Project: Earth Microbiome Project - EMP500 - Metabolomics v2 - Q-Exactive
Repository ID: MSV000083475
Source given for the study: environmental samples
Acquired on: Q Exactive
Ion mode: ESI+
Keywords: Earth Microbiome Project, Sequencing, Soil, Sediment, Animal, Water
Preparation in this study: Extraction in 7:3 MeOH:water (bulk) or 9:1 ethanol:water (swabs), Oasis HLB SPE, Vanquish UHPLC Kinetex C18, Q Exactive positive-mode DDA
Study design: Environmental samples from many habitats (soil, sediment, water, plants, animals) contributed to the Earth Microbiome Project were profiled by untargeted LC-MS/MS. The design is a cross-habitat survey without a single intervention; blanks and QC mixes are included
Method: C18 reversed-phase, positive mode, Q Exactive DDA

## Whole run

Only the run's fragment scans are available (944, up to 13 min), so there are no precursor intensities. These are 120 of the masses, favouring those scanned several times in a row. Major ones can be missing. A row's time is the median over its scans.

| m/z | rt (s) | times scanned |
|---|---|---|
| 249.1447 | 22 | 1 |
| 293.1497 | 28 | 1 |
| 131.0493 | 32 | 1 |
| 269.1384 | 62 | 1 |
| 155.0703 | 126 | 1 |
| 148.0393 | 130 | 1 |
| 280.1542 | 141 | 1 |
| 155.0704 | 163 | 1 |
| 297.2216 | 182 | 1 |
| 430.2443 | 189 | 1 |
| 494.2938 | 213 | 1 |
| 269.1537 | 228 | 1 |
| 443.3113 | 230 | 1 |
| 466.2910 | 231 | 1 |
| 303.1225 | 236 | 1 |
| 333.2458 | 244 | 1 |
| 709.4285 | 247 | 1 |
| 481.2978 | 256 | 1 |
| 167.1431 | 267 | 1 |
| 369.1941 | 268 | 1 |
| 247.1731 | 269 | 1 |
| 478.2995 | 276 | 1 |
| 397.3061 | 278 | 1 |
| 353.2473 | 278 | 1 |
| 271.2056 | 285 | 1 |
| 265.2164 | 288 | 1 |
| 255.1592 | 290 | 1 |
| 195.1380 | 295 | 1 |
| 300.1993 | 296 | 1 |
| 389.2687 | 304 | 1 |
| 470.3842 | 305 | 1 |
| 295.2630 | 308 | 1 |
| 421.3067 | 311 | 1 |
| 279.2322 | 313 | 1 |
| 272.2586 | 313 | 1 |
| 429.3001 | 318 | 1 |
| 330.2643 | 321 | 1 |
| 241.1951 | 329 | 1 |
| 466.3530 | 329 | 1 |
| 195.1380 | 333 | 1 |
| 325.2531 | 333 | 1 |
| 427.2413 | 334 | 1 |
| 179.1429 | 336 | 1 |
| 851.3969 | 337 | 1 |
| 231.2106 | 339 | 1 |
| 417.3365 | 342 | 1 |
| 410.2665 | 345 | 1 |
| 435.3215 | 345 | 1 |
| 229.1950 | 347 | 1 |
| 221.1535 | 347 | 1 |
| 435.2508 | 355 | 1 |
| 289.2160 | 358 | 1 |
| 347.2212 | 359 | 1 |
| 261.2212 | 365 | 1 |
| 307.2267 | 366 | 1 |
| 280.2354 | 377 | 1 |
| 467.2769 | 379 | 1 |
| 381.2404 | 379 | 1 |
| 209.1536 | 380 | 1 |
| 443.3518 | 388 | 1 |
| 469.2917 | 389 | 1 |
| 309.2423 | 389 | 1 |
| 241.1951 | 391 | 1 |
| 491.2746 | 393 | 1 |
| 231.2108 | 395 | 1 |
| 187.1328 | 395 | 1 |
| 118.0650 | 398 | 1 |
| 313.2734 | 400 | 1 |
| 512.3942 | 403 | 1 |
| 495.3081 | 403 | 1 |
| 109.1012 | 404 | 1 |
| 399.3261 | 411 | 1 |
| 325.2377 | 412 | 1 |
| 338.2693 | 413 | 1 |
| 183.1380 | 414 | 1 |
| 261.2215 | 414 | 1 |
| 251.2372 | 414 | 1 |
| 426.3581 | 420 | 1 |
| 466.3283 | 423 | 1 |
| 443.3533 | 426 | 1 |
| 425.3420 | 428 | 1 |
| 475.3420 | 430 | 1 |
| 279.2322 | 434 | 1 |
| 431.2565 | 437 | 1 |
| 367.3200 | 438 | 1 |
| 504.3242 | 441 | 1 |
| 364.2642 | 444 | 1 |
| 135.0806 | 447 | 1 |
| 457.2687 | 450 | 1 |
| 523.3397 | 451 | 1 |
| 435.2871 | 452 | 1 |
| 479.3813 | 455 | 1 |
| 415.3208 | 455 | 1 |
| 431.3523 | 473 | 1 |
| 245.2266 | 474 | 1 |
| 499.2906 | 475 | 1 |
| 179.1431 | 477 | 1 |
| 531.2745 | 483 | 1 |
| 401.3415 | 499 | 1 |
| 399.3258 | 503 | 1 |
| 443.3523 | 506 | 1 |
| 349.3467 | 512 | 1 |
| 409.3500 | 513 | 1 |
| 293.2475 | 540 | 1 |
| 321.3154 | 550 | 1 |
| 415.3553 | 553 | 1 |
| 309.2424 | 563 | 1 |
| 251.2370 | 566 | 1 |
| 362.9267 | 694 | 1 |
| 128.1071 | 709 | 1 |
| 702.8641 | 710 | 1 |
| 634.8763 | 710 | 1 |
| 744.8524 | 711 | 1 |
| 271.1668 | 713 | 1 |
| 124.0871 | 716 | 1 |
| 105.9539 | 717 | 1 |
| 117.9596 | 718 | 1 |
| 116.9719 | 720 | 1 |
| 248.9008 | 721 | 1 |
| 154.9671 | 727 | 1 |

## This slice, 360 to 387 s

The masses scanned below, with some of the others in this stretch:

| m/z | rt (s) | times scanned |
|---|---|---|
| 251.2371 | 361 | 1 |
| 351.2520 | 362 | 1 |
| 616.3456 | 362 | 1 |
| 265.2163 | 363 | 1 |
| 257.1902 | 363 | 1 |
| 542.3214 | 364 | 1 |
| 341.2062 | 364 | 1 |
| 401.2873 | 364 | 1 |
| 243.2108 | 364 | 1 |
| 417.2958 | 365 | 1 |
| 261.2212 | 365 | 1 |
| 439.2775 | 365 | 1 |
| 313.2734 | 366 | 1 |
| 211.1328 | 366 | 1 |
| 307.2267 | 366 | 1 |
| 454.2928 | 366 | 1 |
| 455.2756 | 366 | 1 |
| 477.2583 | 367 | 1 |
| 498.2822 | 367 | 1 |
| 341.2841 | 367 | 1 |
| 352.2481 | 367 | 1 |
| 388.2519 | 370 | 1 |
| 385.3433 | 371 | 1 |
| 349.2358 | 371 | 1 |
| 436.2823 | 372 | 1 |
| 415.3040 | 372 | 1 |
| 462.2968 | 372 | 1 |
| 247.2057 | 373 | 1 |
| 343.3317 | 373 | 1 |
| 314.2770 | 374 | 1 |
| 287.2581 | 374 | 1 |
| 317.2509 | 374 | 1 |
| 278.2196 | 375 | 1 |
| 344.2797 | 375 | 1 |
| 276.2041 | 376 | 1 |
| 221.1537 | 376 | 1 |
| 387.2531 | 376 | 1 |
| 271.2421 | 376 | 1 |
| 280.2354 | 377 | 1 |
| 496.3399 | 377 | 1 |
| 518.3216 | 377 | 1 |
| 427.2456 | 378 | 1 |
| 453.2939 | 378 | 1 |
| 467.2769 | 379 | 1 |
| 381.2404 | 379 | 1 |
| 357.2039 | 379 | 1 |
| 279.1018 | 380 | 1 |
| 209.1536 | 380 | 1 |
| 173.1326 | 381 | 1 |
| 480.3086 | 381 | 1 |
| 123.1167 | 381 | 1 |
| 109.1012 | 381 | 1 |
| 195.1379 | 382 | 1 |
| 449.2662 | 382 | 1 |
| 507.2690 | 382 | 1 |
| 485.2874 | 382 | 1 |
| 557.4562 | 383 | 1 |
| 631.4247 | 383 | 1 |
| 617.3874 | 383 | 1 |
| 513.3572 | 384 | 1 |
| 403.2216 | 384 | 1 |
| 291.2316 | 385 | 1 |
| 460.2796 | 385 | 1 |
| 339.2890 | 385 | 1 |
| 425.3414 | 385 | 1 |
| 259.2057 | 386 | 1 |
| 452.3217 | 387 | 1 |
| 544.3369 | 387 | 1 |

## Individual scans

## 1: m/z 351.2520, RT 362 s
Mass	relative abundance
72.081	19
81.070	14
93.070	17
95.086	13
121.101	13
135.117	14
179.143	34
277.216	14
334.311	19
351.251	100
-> Low-mass fragments fit 135.117 C10H15+, 95.086 C7H11+, 93.070 C7H9+, 81.070 C6H9+, 72.081 C4H10N+.

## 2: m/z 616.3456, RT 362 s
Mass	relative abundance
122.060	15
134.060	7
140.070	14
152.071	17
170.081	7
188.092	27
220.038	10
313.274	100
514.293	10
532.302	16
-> Ion C27H55NO12P+, likely [M+H]+ of C27H54NO12P; structure open. Class: Glycerophospholipids.
Chance of each structure for C27H54NO12P [M+H]+:
- CCCCCCCCCCCCCCCC(=O)OCC(O)COP(=O)(O)OCCNCC1(O)OCC(O)C(O)C1O 41%
- CCCCCCCCCCCCCCCC(=O)OC(CO)COP(=O)(O)OCCNCC1(O)OCC(O)C(O)C1O 13%
- something else 46%
Peak formulas, by exact mass:
- 532.302: C26H47NO8P+
- 514.293: C26H45NO7P+
- 313.274: C19H37O3+
- 220.038: C7H11NO5P+
- 188.092: C8H14NO4+
- 170.081: C8H12NO3+
- 152.071: C8H10NO2+
- 140.070: C7H10NO2+
- 134.060: C8H8NO+
- 122.060: C7H8NO+

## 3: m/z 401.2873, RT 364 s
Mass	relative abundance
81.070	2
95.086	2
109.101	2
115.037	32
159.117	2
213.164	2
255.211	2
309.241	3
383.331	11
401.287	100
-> Ion C20H42NaO6+, likely [M+Na]+ of C20H42O6; structure open. This scan alone may not settle the call.
Peak formulas, by exact mass:
- 401.287: C20H42NaO6+ (precursor)
- 309.241: C17H34NaO3+
- 213.164: C16H21+
- 159.117: C12H15+
- 115.037: C3H8NaO3+
- 109.101: C8H13+
- 95.086: C7H11+
- 81.070: C6H9+

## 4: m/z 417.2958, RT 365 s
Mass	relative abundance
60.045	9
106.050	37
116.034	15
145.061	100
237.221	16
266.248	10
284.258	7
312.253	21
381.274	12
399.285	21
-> Ion C21H41N2O6+, likely [M+H]+ of C21H40N2O6; structure open. Class: Carboxylic acids and derivatives.
Chance of each structure for C21H40N2O6 [M+H]+:
- CCCCCCCCCCCCCC(O)CC(=O)NCC(=O)NC(CO)C(=O)O (in silico) 15%
- CC(C)CCCCCCCCCCC(O)CC(=O)NCC(=O)NC(CO)C(=O)O (in silico) 6%
- something else 79%
Peak formulas, by exact mass:
- 399.285: C21H39N2O5+
- 381.274: C21H37N2O4+
- 312.253: C18H34NO3+
- 284.258: C17H34NO2+
- 266.248: C17H32NO+
- 237.221: C16H29O+
- 145.061: C5H9N2O3+
- 116.034: C4H6NO3+
- 106.050: C3H8NO3+
- 60.045: C2H6NO+

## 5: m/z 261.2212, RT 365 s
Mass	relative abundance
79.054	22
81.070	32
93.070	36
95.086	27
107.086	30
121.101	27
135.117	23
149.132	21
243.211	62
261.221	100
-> A weak lead: FA 18:3, C18H30O2, [M+H-H2O]+.
Peak formulas, by exact mass:
- 261.221: C18H29O+ (precursor)
- 243.211: C18H27+
- 149.132: C11H17+
- 135.117: C10H15+
- 107.086: C8H11+
- 95.086: C7H11+
- 93.070: C7H9+
- 81.070: C6H9+
- 79.054: C6H7+

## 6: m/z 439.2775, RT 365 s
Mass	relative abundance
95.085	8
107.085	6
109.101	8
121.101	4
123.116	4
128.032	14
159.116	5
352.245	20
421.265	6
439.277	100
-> Elutes with scan 4, and the two masses fit one molecule, C21H40N2O6, as [M+H]+ there and [M+Na]+ here. That would make the ion C21H40N2NaO6+.
Chance of each structure for C21H40N2O6 [M+Na]+:
- CCCCCCCCCCCCCC(O)CC(=O)NCC(=O)NC(CO)C(=O)O (in silico) 9%
- CC(C)CCCCCCCCCCC(O)CC(=O)NCC(=O)NC(CO)C(=O)O (in silico) 7%
- something else 84%
Peak formulas, by exact mass:
- 439.277: C21H40N2NaO6+ (precursor)
- 352.245: C18H35NNaO4+
- 159.116: C12H15+
- 128.032: C3H7NNaO3+
- 123.116: C9H15+
- 109.101: C8H13+
- 107.085: C8H11+
- 95.085: C7H11+

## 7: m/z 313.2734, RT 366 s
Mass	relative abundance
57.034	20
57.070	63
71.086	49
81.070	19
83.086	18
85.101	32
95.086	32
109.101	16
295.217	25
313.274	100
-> The ion is C19H37O3+. Class: Glycerolipids.
Peak formulas, by exact mass:
- 313.274: C19H37O3+ (precursor)
- 109.101: C8H13+
- 95.086: C7H11+
- 85.101: C6H13+
- 83.086: C6H11+
- 81.070: C6H9+
- 71.086: C5H11+
- 57.070: C4H9+
- 57.034: C3H5O+

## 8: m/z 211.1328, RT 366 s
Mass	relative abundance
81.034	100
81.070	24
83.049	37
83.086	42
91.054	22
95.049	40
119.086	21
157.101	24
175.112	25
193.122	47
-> The ion is C12H19O3+.
Peak formulas, by exact mass:
- 193.122: C12H17O2+
- 175.112: C12H15O+
- 157.101: C12H13+
- 119.086: C9H11+
- 95.049: C6H7O+
- 91.054: C7H7+
- 83.086: C6H11+
- 83.049: C5H7O+
- 81.070: C6H9+
- 81.034: C5H5O+

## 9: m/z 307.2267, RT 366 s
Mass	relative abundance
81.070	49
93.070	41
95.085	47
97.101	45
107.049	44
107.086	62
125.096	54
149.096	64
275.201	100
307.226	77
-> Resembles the [M+H-H2O]+ spectrum of FA 18:3;O2 (m/z 293.2111); the precursor differs by +CH2. 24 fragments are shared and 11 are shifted. That gives C19H31O3+. Most simply one more CH2 (methylated form or homolog), position undetermined. The scaffold is a hypothesis.
Peak formulas, by exact mass:
- 307.226: C19H31O3+ (precursor)
- 275.201: C18H27O2+
- 149.096: C10H13O+
- 125.096: C8H13O+
- 107.086: C8H11+
- 107.049: C7H7O+
- 97.101: C7H13+
- 95.085: C7H11+
- 93.070: C7H9+
- 81.070: C6H9+

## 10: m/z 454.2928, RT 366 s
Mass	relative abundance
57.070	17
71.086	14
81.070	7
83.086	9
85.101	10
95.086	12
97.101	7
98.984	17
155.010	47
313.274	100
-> LPE 16:0, C21H44NO7P, [M+H]+; lysophosphatidylethanolamine by its class-specific fragments. The spectrum gives chain length, not branching or attachment site.
Peak formulas, by exact mass:
- 313.274: C19H37O3+
- 155.010: C3H8O5P+
- 98.984: H4O4P+
- 97.101: C7H13+
- 95.086: C7H11+
- 85.101: C6H13+
- 83.086: C6H11+
- 81.070: C6H9+
- 71.086: C5H11+
- 57.070: C4H9+

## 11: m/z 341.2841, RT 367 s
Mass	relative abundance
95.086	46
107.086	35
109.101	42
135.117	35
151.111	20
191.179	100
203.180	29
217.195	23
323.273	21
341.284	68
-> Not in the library, but it fragments like 17(21)-Hopen-6-one (CC(C)C1=C2CCC3(C)C(CCC4C5(C)CCCC(C)(C)C5C(=O)CC43C)C2(C)CC1) offset by -84.0939 = -C6H12. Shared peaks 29, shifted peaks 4. So [M+H]+ of C24H36O. The scaffold is a hypothesis.
Peak formulas, by exact mass:
- 341.284: C24H37O+ (precursor)
- 323.273: C24H35+
- 217.195: C16H25+
- 203.180: C15H23+
- 191.179: C14H23+
- 151.111: C10H15O+
- 135.117: C10H15+
- 109.101: C8H13+
- 107.086: C8H11+
- 95.086: C7H11+

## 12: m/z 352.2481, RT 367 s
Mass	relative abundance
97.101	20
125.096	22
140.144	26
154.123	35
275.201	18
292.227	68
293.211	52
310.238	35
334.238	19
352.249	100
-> The ion is C20H34NO4+.
Peak formulas, by exact mass:
- 352.249: C20H34NO4+ (precursor)
- 334.238: C20H32NO3+
- 310.238: C18H32NO3+
- 293.211: C18H29O3+
- 292.227: C18H30NO2+
- 275.201: C18H27O2+
- 154.123: C9H16NO+
- 140.144: C9H18N+
- 125.096: C8H13O+
- 97.101: C7H13+

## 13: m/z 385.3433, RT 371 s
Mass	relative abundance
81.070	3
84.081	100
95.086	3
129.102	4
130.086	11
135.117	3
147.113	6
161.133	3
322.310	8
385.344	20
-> Ion C22H45N2O3+, likely [M+H]+ of C22H44N2O3; structure open. Class: Carboxylic acids and derivatives.
Chance of each structure for C22H44N2O3 [M+H]+:
- 2-amino-6-(hexadecanoylamino)hexanoic acid, CCCCCCCCCCCCCCCC(=O)NCCCCC(N)C(=O)O 18%
- Lys-C16:0, CCCCCCCCCCCCCCCC(=O)NC(CCCCN)C(=O)O 12%
- something else 70%
Peak formulas, by exact mass:
- 385.344: C22H45N2O3+ (precursor)
- 322.310: C21H40NO+
- 147.113: C6H15N2O2+
- 130.086: C6H12NO2+
- 84.081: C5H10N+

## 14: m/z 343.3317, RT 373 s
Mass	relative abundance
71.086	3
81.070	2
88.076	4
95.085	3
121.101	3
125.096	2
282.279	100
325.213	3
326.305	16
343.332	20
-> Ion C20H43N2O2+, likely [M+H]+ of C20H42N2O2; structure open.
Peak formulas, by exact mass:
- 343.332: C20H43N2O2+ (precursor)
- 326.305: C20H40NO2+
- 282.279: C18H36NO+
- 88.076: C4H10NO+

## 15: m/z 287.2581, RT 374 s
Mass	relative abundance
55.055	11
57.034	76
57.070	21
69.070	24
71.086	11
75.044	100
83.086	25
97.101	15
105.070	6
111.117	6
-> Ion C17H35O3+, likely [M+H]+ of C17H34O3; structure open.
Peak formulas, by exact mass:
- 111.117: C8H15+
- 105.070: C8H9+
- 97.101: C7H13+
- 83.086: C6H11+
- 75.044: C3H7O2+
- 71.086: C5H11+
- 69.070: C5H9+
- 57.070: C4H9+
- 57.034: C3H5O+
- 55.055: C4H7+

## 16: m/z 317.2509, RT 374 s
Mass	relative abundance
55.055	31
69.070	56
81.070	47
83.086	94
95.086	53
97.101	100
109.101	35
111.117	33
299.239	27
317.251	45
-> Ion formula probably C18H37O2S+.
Chance of each structure for C18H36O2S [M+H]+:
- 17-methylsulfinylheptadecan-2-one, CC(=O)CCCCCCCCCCCCCCCS(C)=O 15%
- something else 85%
Peak formulas, by exact mass:
- 317.251: C18H37O2S+ (precursor)
- 111.117: C8H15+
- 109.101: C8H13+
- 97.101: C7H13+
- 95.086: C7H11+
- 83.086: C6H11+
- 81.070: C6H9+
- 69.070: C5H9+
- 55.055: C4H7+

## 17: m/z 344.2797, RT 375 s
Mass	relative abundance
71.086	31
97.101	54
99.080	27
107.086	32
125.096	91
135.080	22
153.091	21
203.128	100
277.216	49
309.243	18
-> The ion is C19H38NO4+. Class: Fatty Acyls.
Peak formulas, by exact mass:
- 309.243: C19H33O3+
- 277.216: C18H29O2+
- 203.128: C10H19O4+
- 153.091: C9H13O2+
- 135.080: C9H11O+
- 125.096: C8H13O+
- 107.086: C8H11+
- 99.080: C6H11O+
- 97.101: C7H13+
- 71.086: C5H11+

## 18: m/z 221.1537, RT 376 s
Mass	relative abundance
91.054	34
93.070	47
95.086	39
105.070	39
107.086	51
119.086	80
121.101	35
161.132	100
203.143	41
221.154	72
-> The ion is C14H21O2+.
Peak formulas, by exact mass:
- 221.154: C14H21O2+ (precursor)
- 203.143: C14H19O+
- 161.132: C12H17+
- 119.086: C9H11+
- 107.086: C8H11+
- 105.070: C8H9+
- 95.086: C7H11+
- 93.070: C7H9+
- 91.054: C7H7+

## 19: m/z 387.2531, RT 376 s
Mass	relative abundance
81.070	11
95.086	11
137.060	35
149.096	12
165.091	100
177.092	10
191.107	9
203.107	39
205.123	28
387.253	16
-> The ion is C24H35O4+. Class: Prenol lipids.
Peak formulas, by exact mass:
- 387.253: C24H35O4+ (precursor)
- 205.123: C13H17O2+
- 203.107: C13H15O2+
- 191.107: C12H15O2+
- 177.092: C11H13O2+
- 165.091: C10H13O2+
- 149.096: C10H13O+
- 137.060: C8H9O2+
- 95.086: C7H11+
- 81.070: C6H9+

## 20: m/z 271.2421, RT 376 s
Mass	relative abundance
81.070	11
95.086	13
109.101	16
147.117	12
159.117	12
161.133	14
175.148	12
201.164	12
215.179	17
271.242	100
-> The ion is C20H31+.
Peak formulas, by exact mass:
- 271.242: C20H31+ (precursor)
- 215.179: C16H23+
- 201.164: C15H21+
- 175.148: C13H19+
- 161.133: C12H17+
- 159.117: C12H15+
- 147.117: C11H15+
- 109.101: C8H13+
- 95.086: C7H11+
- 81.070: C6H9+

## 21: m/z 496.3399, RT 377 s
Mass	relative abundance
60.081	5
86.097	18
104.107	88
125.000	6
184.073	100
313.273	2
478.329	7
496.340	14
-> Level 3: LPC 16:0 | C24H50NO7P | [M+H]+.
Peak formulas, by exact mass:
- 496.340: C24H51NO7P+ (precursor)
- 478.329: C24H49NO6P+
- 184.073: C5H15NO4P+
- 125.000: C2H6O4P+
- 104.107: C5H14NO+
- 86.097: C5H12N+
- 60.081: C3H10N+

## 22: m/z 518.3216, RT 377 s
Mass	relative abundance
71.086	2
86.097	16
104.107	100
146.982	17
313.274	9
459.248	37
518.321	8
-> Appears at about the same time as scan 21, and the two masses fit one molecule, C24H50NO7P, as [M+H]+ there and [M+Na]+ here. C24H50NO7P, seen as [M+Na]+: LPC 16:0. Class: lysophosphatidylcholine.
Peak formulas, by exact mass:
- 518.321: C24H50NNaO7P+ (precursor)
- 459.248: C21H41NaO7P+
- 313.274: C19H37O3+
- 146.982: C2H5NaO4P+
- 104.107: C5H14NO+
- 86.097: C5H12N+

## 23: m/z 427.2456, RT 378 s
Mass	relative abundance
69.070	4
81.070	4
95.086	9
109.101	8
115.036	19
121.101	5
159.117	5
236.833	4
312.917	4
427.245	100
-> Ion formula probably C24H36NaO5+.
Peak formulas, by exact mass:
- 427.245: C24H36NaO5+ (precursor)
- 159.117: C12H15+
- 115.036: C3H8NaO3+
- 109.101: C8H13+
- 95.086: C7H11+
- 81.070: C6H9+
- 69.070: C5H9+

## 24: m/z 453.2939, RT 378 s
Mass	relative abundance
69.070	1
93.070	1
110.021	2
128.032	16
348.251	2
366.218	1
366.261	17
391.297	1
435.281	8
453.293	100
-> Ion C22H42N2NaO6+, likely [M+Na]+ of C22H42N2O6; structure open. Class: Carboxylic acids and derivatives.
Chance of each structure for C22H42N2O6 [M+Na]+:
- N-3-hydroxy-13-methyl-hexadecanoyl glycyl-serine, CC(C)CCCCCCCCCCCC(O)CC(=O)NCC(=O)NC(CO)C(=O)O 44%
- CCCCCCCCCCCCCCC(O)CC(=O)NCC(=O)NC(CO)C(=O)O (in silico) 5%
- something else 51%
Peak formulas, by exact mass:
- 453.293: C22H42N2NaO6+ (precursor)
- 366.261: C19H37NNaO4+
- 348.251: C19H35NNaO3+
- 128.032: C3H7NNaO3+
- 110.021: C3H5NNaO2+
- 93.070: C7H9+
- 69.070: C5H9+

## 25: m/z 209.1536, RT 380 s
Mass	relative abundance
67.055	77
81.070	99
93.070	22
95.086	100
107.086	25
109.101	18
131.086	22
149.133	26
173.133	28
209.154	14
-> The ion is C13H21O2+.
Peak formulas, by exact mass:
- 209.154: C13H21O2+ (precursor)
- 173.133: C13H17+
- 149.133: C11H17+
- 131.086: C10H11+
- 109.101: C8H13+
- 107.086: C8H11+
- 95.086: C7H11+
- 93.070: C7H9+
- 81.070: C6H9+
- 67.055: C5H7+

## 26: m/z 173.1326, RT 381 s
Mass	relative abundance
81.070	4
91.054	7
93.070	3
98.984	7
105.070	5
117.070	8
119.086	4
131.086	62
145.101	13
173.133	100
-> The ion is C13H17+.
Peak formulas, by exact mass:
- 173.133: C13H17+ (precursor)
- 145.101: C11H13+
- 131.086: C10H11+
- 119.086: C9H11+
- 117.070: C9H9+
- 105.070: C8H9+
- 93.070: C7H9+
- 91.054: C7H7+
- 81.070: C6H9+

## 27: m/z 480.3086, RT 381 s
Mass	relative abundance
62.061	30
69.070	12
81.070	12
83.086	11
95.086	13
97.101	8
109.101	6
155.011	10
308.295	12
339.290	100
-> LPE 18:1, C23H46NO7P, [M+H]+; lysophosphatidylethanolamine by its class-specific fragments. Double-bond position and branching are not determined.
Peak formulas, by exact mass:
- 339.290: C21H39O3+
- 308.295: C20H38NO+
- 155.011: C3H8O5P+
- 109.101: C8H13+
- 97.101: C7H13+
- 95.086: C7H11+
- 83.086: C6H11+
- 81.070: C6H9+
- 69.070: C5H9+
- 62.061: C2H8NO+

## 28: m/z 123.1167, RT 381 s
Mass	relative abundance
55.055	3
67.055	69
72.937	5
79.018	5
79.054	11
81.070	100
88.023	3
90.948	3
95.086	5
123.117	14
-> The ion is C9H15+. Possibly formed in the source.
Peak formulas, by exact mass:
- 123.117: C9H15+ (precursor)
- 95.086: C7H11+
- 81.070: C6H9+
- 79.054: C6H7+
- 67.055: C5H7+

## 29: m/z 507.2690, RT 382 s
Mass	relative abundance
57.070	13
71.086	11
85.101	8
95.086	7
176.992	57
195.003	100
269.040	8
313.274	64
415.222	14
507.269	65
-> Lipid LPG 16:0 (C22H45O9P, [M+Na]+); chains and positions are not fixed.
Peak formulas, by exact mass:
- 507.269: C22H45NaO9P+ (precursor)
- 415.222: C19H37NaO6P+
- 313.274: C19H37O3+
- 269.040: C6H15NaO8P+
- 195.003: C3H9NaO6P+
- 176.992: C3H7NaO5P+
- 95.086: C7H11+
- 85.101: C6H13+
- 71.086: C5H11+
- 57.070: C4H9+

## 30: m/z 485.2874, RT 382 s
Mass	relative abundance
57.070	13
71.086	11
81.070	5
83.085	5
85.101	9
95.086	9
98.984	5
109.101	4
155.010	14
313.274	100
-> Appears at about the same time as scan 29, and the two masses fit one molecule, C22H45O9P, as [M+Na]+ there and [M+H]+ here. [M+H]+ of C22H45O9P. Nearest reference: LPG 16:0; the fit is partial. Branching and the place of the chain on the backbone are not determined. (lysophosphatidylglycerol).
Peak formulas, by exact mass:
- 313.274: C19H37O3+
- 155.010: C3H8O5P+
- 109.101: C8H13+

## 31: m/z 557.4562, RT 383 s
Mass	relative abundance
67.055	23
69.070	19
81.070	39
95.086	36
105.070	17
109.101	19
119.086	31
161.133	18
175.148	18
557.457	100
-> The ion is C36H61O4+. Class: Fatty Acyls.
Peak formulas, by exact mass:
- 557.457: C36H61O4+ (precursor)
- 175.148: C13H19+
- 161.133: C12H17+
- 119.086: C9H11+
- 109.101: C8H13+
- 105.070: C8H9+
- 95.086: C7H11+
- 81.070: C6H9+
- 69.070: C5H9+
- 67.055: C5H7+

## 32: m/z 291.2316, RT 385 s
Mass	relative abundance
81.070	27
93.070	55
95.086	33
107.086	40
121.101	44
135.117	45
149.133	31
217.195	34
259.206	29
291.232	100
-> The ion is C19H31O2+. Class: Fatty Acyls.
Peak formulas, by exact mass:
- 291.232: C19H31O2+ (precursor)
- 259.206: C18H27O+
- 217.195: C16H25+
- 149.133: C11H17+
- 135.117: C10H15+
- 107.086: C8H11+
- 95.086: C7H11+
- 93.070: C7H9+
- 81.070: C6H9+

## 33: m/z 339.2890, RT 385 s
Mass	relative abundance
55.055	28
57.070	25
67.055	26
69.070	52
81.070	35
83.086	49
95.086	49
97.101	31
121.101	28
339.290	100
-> Ion C21H39O3+, likely [M+H-H2O]+ of C21H40O4; structure open. Class: Glycerolipids.
Peak formulas, by exact mass:
- 339.290: C21H39O3+ (precursor)
- 97.101: C7H13+
- 95.086: C7H11+
- 83.086: C6H11+
- 81.070: C6H9+
- 69.070: C5H9+
- 67.055: C5H7+
- 57.070: C4H9+
- 55.055: C4H7+

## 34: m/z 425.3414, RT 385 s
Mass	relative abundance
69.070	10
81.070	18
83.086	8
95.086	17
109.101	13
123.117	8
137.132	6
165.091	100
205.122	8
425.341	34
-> The ion is C29H45O2+. Class: Prenol lipids.
Peak formulas, by exact mass:
- 425.341: C29H45O2+ (precursor)
- 205.122: C13H17O2+
- 165.091: C10H13O2+
- 137.132: C10H17+
- 123.117: C9H15+
- 109.101: C8H13+
- 95.086: C7H11+
- 83.086: C6H11+
- 81.070: C6H9+
- 69.070: C5H9+

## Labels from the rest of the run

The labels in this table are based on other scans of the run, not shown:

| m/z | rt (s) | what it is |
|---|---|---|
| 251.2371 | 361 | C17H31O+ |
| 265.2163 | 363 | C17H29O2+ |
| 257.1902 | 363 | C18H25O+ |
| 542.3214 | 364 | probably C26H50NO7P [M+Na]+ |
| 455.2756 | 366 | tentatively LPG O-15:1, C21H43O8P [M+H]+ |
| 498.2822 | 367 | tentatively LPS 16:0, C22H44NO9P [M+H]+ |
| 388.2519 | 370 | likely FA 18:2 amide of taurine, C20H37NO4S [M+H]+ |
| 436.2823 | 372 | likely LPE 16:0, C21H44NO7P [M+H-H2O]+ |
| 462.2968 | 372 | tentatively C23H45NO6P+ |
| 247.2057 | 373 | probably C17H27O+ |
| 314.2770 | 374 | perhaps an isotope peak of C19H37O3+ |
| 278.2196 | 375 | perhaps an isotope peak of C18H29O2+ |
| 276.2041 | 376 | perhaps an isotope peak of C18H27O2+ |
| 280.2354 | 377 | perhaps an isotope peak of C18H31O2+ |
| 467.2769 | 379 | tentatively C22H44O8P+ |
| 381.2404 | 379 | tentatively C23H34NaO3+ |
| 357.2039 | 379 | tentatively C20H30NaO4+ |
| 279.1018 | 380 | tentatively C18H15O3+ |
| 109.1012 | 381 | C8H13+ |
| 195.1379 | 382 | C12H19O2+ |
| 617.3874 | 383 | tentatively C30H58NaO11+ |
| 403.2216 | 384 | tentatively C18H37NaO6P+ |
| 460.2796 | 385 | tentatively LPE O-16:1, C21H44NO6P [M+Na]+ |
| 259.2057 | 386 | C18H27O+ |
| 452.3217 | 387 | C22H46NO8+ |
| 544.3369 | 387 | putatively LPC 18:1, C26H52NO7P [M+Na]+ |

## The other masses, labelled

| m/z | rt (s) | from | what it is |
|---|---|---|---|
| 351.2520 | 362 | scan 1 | unassigned |
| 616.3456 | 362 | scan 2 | probably C27H54NO12P [M+H]+ |
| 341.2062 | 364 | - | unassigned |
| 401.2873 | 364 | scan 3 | probably C20H42O6 [M+Na]+ |
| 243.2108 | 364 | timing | probably [M+H-2H2O]+ of the molecule that gives 261.2212 (tentatively FA 18:3) |
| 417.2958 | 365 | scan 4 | probably C21H40N2O6 [M+H]+ |
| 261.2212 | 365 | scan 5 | tentatively FA 18:3, C18H30O2 [M+H-H2O]+ |
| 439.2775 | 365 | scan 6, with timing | probably [M+Na]+ of the molecule that gives 417.2958 (C21H40N2O6) |
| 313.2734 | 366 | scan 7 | C19H37O3+ |
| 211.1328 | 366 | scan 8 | C12H19O3+ |
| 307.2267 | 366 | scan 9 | C19H31O3+ |
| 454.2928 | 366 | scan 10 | LPE 16:0, C21H44NO7P [M+H]+ |
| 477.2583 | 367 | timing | probably [M+Na]+ of the molecule that gives 455.2756 (tentatively LPG O-15:1) |
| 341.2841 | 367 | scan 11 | probably C24H36O [M+H]+ |
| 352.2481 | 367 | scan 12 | C20H34NO4+ |
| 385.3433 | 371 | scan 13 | probably C22H44N2O3 [M+H]+ |
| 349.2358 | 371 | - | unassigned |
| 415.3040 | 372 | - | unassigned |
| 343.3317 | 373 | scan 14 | probably C20H42N2O2 [M+H]+ |
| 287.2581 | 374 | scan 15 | probably C17H34O3 [M+H]+ |
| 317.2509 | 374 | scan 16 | tentatively C18H37O2S+ |
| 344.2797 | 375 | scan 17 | C19H38NO4+ |
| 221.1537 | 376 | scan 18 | C14H21O2+ |
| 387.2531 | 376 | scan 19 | C24H35O4+ |
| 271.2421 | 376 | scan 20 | C20H31+ |
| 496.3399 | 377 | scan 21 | LPC 16:0, C24H50NO7P [M+H]+ |
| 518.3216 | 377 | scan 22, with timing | probably [M+Na]+ of the molecule that gives 496.3399 (LPC 16:0) |
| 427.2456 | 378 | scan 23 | tentatively C24H36NaO5+ |
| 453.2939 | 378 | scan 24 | probably C22H42N2O6 [M+Na]+ |
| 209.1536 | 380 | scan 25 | C13H21O2+ |
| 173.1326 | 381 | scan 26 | C13H17+ |
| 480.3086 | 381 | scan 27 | LPE 18:1, C23H46NO7P [M+H]+ |
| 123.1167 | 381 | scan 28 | C9H15+ |
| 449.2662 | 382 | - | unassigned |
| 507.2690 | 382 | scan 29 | LPG 16:0, C22H45O9P [M+Na]+ |
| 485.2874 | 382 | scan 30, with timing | probably [M+H]+ of the molecule that gives 507.2690 (LPG 16:0) |
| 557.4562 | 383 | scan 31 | C36H61O4+ |
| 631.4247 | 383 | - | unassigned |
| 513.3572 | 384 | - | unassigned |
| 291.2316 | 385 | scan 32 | C19H31O2+ |
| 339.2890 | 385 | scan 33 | probably C21H40O4 [M+H-H2O]+ |
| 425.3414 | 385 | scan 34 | C29H45O2+ |

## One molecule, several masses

- At 365 s, 2 masses probably come from one molecule, C21H40N2O6: 417.2958 [M+H]+ and 439.2775 [M+Na]+.
- At 365 s, 2 masses probably come from one molecule, tentatively FA 18:3 (C18H30O2): 261.2212 [M+H-H2O]+ and 243.2108 [M+H-2H2O]+.
- At 366 s, 2 masses probably come from one molecule, tentatively LPG O-15:1 (C21H43O8P): 455.2756 [M+H]+ and 477.2583 [M+Na]+.
- At 377 s, 2 masses probably come from one molecule, LPC 16:0 (C24H50NO7P): 496.3399 [M+H]+ and 518.3216 [M+Na]+.
- At 382 s, 2 masses probably come from one molecule, LPG 16:0 (C22H45O9P): 507.2690 [M+Na]+ and 485.2874 [M+H]+.